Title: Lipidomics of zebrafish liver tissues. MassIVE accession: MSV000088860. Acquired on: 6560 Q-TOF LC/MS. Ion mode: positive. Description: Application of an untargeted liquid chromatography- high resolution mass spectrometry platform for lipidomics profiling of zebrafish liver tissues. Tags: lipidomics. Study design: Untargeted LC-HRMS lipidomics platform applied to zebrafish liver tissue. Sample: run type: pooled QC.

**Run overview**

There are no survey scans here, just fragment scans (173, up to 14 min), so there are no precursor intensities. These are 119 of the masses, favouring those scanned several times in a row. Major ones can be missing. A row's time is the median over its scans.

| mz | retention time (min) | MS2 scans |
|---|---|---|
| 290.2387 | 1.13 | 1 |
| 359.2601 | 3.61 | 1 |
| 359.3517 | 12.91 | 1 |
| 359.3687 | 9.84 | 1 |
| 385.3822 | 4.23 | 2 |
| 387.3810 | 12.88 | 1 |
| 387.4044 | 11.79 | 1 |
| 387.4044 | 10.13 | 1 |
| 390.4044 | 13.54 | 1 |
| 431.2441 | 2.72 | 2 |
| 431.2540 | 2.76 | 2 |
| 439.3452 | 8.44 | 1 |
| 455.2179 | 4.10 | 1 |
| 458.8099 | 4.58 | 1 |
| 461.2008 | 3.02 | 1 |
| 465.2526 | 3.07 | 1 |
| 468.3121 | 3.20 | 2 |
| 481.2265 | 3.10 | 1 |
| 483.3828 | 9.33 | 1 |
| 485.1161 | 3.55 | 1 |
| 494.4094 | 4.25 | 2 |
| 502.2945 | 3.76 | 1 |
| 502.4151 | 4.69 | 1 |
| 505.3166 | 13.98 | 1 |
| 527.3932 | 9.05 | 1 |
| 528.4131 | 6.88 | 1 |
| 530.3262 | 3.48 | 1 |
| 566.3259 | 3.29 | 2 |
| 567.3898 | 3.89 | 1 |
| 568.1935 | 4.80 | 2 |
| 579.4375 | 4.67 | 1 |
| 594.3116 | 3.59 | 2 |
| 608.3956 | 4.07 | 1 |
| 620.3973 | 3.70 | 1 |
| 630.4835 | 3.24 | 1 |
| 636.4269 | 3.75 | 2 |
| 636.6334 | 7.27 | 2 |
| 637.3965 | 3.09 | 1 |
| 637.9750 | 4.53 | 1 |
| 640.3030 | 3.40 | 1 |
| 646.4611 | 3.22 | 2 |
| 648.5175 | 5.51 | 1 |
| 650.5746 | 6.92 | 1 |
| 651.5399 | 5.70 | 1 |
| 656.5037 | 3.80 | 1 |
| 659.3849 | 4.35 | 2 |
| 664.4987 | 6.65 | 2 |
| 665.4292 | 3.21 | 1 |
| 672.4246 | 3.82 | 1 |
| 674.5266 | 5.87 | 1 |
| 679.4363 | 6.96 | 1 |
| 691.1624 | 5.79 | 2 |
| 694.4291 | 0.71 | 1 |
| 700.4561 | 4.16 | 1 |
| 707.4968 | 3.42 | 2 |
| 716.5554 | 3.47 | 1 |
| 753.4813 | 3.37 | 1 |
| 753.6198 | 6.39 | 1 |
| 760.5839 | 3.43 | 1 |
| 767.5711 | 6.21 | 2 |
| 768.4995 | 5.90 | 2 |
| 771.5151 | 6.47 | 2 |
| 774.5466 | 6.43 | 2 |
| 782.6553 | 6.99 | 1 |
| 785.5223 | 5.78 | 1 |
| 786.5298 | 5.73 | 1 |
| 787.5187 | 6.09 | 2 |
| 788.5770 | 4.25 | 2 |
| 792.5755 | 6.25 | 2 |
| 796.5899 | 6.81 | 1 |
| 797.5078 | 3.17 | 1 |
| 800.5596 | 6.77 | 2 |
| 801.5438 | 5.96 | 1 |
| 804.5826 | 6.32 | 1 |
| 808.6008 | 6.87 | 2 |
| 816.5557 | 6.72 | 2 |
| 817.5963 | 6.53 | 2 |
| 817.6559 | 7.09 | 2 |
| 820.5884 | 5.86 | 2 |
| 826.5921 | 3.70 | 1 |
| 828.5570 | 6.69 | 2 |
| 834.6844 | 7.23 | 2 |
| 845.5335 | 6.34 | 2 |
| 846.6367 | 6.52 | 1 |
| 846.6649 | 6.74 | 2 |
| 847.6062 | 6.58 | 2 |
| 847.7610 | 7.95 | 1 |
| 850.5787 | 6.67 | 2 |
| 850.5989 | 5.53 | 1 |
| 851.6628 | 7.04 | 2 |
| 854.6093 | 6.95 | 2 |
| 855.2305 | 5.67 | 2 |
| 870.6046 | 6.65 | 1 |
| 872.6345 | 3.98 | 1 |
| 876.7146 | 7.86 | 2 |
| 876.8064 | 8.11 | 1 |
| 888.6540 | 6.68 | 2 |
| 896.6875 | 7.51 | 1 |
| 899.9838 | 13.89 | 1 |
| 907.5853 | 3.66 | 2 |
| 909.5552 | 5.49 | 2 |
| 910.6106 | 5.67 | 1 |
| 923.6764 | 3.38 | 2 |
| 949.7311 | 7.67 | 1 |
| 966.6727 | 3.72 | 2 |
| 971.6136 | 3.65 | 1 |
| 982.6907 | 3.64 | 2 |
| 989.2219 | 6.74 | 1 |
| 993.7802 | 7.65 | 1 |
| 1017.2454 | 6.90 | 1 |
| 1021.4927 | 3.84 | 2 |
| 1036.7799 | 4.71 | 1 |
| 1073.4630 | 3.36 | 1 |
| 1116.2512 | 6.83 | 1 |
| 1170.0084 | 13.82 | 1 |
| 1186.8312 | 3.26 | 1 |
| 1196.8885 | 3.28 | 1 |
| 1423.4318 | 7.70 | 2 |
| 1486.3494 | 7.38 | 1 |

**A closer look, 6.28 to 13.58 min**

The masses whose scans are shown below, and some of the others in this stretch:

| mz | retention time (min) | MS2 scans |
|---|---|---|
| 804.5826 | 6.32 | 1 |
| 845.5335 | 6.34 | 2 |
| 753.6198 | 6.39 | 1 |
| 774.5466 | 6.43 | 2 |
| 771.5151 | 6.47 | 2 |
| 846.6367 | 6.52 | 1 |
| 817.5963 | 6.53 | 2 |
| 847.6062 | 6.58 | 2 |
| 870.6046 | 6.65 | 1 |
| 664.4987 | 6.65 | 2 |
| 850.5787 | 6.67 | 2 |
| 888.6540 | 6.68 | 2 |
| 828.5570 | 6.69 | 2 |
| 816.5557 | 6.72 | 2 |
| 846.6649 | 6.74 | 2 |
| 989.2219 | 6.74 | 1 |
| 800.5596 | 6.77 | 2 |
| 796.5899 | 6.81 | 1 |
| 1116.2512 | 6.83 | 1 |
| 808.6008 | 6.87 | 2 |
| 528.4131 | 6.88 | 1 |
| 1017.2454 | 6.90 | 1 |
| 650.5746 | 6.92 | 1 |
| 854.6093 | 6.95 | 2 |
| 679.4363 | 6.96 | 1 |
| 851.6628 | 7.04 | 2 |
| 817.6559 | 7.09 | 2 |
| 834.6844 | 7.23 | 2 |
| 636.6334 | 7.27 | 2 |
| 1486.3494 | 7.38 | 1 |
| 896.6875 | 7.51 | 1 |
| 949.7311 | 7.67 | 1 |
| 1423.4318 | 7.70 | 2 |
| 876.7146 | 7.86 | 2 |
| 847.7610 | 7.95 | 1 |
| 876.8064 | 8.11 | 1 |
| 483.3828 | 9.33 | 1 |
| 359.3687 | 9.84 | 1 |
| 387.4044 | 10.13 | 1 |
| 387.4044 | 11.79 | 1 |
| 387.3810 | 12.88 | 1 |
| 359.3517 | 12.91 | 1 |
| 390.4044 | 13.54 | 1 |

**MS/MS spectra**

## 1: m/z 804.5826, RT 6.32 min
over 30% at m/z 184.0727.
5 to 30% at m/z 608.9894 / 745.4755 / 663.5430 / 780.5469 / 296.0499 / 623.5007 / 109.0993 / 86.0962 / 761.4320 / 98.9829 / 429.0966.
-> C43H83NO10P+; most likely C43H82NO10P as [M+H]+. No structure assigned. Likely class: Glycerophospholipids.
Candidates for C43H83NO10P [M]+, with the chance of each:
C=CC(=O)OCCCCCCCCCCCCCCCC(=O)OC(COC(=O)CCCCCCCCCCCCCCC)COP(=O)(O)OCC[N+](C)(C)C 0.16
something else 0.84
Annotated peaks:
86.0962 C5H12N+
184.0727 C5H15NO4P+

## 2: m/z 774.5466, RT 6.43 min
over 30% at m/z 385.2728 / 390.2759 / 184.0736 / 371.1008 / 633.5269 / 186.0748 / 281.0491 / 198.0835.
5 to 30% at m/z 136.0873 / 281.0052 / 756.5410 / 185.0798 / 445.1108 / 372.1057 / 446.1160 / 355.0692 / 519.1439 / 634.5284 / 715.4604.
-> Ion formula C45H77NO7P+; adduct and structure open. Likely class: Glycerophospholipids.
Annotated peaks:
136.0873 C9H12O+•
184.0736 C5H15NO4P+
186.0748 C8H12NO4+
390.2759 C20H41NO4P+
633.5269 C43H69O3+

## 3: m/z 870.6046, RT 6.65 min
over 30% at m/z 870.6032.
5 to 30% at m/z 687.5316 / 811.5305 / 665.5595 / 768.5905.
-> Best ion formula, uncertain: C49H86NNaO8P+. Likely class: Glycerophospholipids.

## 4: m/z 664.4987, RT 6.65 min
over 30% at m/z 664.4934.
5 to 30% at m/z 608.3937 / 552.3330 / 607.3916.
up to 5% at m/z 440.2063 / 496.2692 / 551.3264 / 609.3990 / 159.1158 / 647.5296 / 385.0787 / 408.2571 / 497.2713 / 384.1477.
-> Best ion formula, uncertain: C35H71NO8P+. This spectrum alone may not be enough to confirm it.

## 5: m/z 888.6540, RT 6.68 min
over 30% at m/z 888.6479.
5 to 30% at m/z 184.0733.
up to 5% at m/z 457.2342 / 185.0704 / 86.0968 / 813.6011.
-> Lipid: PC 44:7 (C52H90NO8P, [M+H]+). Sum composition; the individual chains are not resolved.
Annotated peaks:
86.0968 C5H12N+
184.0733 C5H15NO4P+
888.6479 precursor

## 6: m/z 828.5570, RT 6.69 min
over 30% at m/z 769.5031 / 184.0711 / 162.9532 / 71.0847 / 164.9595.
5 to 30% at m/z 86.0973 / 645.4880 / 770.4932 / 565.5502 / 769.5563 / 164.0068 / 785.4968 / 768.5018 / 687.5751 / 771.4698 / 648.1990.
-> Best ion formula, uncertain: C46H80NNaO8P+.
Annotated peaks:
71.0847 C5H11+
86.0973 C5H12N+
164.0068 C6H5NaO4+•
164.9595 C4HNNaO3P+•
768.5018 C44H74NaO7P+•
769.5031 C43H73NNaO7P+•
785.4968 C43H73NNaO8P+•

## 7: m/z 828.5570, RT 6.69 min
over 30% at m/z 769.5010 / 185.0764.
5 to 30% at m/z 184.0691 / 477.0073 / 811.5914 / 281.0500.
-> Best ion formula, uncertain: C46H80NNaO8P+.
Annotated peaks:
769.5010 C43H73NNaO7P+•

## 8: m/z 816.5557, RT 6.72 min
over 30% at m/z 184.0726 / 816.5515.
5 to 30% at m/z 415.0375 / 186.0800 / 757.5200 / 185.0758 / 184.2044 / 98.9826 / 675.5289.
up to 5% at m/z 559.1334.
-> Best ion formula, uncertain: C47H79NO8P+. This scan alone may not settle the call.
Annotated peaks:
184.0726 C5H15NO4P+
757.5200 C45H74O7P+
816.5515 precursor

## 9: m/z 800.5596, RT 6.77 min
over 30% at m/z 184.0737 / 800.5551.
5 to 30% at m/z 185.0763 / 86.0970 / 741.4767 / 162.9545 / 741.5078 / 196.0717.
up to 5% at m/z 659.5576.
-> Best ion formula, uncertain: C45H80NNaO7P+. This ion alone may not settle the call.
Annotated peaks:
86.0970 C5H12N+
800.5551 precursor

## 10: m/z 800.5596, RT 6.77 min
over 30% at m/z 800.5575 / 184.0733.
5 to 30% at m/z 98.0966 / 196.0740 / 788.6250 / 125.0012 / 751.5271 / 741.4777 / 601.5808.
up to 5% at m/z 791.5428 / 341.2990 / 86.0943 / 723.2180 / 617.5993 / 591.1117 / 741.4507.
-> Best ion formula, uncertain: C45H80NNaO7P+. This ion alone may not settle the call.
Annotated peaks:
98.0966 C6H12N+
741.4777 C42H71NaO7P+
800.5575 precursor

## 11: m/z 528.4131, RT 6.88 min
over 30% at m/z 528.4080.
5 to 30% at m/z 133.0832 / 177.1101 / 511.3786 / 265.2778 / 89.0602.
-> Best ion formula, uncertain: C26H58NO9+.

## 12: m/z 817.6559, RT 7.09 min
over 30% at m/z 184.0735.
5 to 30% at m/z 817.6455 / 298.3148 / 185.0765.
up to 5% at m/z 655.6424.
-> Probably PC 38:1, C46H90NO8P, as [M+H]+. The selected precursor is its M+1 isotope peak.

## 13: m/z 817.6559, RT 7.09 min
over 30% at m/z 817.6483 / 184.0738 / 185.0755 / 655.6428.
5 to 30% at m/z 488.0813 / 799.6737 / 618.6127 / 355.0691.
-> Probably PC 38:1, C46H90NO8P, as [M+H]+. The selected precursor is its M+1 isotope peak.

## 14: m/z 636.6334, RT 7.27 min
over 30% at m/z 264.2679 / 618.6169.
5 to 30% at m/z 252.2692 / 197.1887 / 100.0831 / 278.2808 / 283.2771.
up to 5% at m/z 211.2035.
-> Tentatively the lipid Cer 41:1;O2 (C41H81NO3, [M+H]+).
Annotated peaks:
197.1887 C13H25O+
252.2692 C17H34N+
264.2679 C18H34N+
618.6169 C41H80NO2+

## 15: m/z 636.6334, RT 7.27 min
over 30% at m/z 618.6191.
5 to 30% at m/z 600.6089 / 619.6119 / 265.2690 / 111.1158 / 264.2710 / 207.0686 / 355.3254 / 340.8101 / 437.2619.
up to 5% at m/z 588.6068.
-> Tentatively the lipid Cer 41:1;O2 (C41H81NO3, [M+H]+).
Annotated peaks:
111.1158 C8H15+
588.6068 C40H78NO+
600.6089 C41H78NO+
618.6191 C41H80NO2+

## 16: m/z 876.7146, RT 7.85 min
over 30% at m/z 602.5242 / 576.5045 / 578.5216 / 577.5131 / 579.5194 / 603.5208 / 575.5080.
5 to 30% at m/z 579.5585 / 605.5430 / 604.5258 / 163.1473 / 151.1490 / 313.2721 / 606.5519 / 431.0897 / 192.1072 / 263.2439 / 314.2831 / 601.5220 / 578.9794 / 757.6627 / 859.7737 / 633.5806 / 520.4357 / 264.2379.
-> Best ion formula, uncertain: C54H95NNaO6+. This ion alone may not settle the call.
Annotated peaks:
151.1490 C11H19+
163.1473 C12H19+
313.2721 C19H37O3+
577.5131 C35H70NaO4+
601.5220 C39H69O4+
602.5242 C40H69NNaO+
757.6627 C47H90NaO5+

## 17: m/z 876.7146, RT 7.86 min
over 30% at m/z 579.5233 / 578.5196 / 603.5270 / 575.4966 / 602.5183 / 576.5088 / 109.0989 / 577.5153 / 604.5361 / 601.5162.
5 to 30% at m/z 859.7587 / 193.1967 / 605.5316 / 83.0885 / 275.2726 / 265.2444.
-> Best ion formula, uncertain: C54H95NNaO6+. This ion alone may not settle the call.
Annotated peaks:
275.2726 C20H35+
575.4966 C35H68NaO4+
576.5088 C38H67NNaO+

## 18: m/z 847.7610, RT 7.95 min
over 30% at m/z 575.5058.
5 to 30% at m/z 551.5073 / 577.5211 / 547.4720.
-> Best ion formula, uncertain: C57H99O4+.
Annotated peaks:
547.4720 C35H63O4+
575.5058 C37H67O4+
577.5211 C37H69O4+

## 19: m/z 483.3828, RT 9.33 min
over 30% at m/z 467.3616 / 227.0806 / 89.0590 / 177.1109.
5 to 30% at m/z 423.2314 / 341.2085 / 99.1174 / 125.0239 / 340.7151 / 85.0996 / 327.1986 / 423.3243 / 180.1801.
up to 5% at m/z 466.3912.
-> Fragments with one fitting formula: 125.0239 C6H5O3+, 99.1174 C7H15+, 89.0590 C4H9O2+.

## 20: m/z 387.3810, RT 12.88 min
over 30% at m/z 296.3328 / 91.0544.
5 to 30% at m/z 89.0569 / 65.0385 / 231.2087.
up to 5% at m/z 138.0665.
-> Fragments with one fitting formula: 91.0544 C7H7+, 65.0385 C5H5+.

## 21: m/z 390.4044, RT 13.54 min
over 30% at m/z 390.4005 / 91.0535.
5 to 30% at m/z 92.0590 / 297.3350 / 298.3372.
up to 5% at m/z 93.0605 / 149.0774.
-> Best ion formula, uncertain: C27H50N+. The selected precursor is its M+2 isotope peak.

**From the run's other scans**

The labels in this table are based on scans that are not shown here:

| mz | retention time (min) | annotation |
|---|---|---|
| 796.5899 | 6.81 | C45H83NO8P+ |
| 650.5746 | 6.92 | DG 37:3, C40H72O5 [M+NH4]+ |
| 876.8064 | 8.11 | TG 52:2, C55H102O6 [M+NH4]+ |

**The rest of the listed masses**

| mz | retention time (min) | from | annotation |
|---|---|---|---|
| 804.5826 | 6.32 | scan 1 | probably C43H82NO10P [M+H]+ |
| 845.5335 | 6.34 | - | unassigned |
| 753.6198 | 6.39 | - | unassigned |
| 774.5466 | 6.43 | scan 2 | C45H77NO7P+ |
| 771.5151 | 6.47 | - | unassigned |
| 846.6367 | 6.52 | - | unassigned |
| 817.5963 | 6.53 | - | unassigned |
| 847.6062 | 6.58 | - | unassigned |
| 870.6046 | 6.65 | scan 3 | tentatively C49H86NNaO8P+ |
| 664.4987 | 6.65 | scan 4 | tentatively C35H71NO8P+ |
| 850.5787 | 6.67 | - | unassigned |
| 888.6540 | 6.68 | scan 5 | PC 44:7, C52H90NO8P [M+H]+ |
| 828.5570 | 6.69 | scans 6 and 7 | tentatively C46H80NNaO8P+ |
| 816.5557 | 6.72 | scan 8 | tentatively C47H79NO8P+ |
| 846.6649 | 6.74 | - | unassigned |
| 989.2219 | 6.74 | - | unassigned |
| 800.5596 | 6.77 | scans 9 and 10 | tentatively C45H80NNaO7P+ |
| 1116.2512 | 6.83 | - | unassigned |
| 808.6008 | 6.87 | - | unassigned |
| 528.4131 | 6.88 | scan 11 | tentatively C26H58NO9+ |
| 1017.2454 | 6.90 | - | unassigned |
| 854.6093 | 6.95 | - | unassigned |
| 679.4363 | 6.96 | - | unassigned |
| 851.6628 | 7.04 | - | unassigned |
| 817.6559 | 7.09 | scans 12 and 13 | perhaps an isotope peak of C46H91NO8P+ |
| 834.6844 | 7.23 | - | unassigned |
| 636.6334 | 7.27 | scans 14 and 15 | tentatively Cer 41:1;O2, C41H81NO3 [M+H]+ |
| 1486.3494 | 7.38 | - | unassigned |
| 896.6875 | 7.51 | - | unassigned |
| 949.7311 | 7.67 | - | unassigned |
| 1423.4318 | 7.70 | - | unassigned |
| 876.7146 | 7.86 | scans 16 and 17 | tentatively C54H95NNaO6+ |
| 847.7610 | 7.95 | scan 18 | tentatively C57H99O4+ |
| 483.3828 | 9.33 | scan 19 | unassigned |
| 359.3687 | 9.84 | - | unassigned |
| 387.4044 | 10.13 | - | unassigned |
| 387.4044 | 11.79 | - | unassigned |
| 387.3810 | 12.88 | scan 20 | unassigned |
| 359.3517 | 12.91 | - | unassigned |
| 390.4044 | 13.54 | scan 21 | perhaps an isotope peak of C27H50N+ |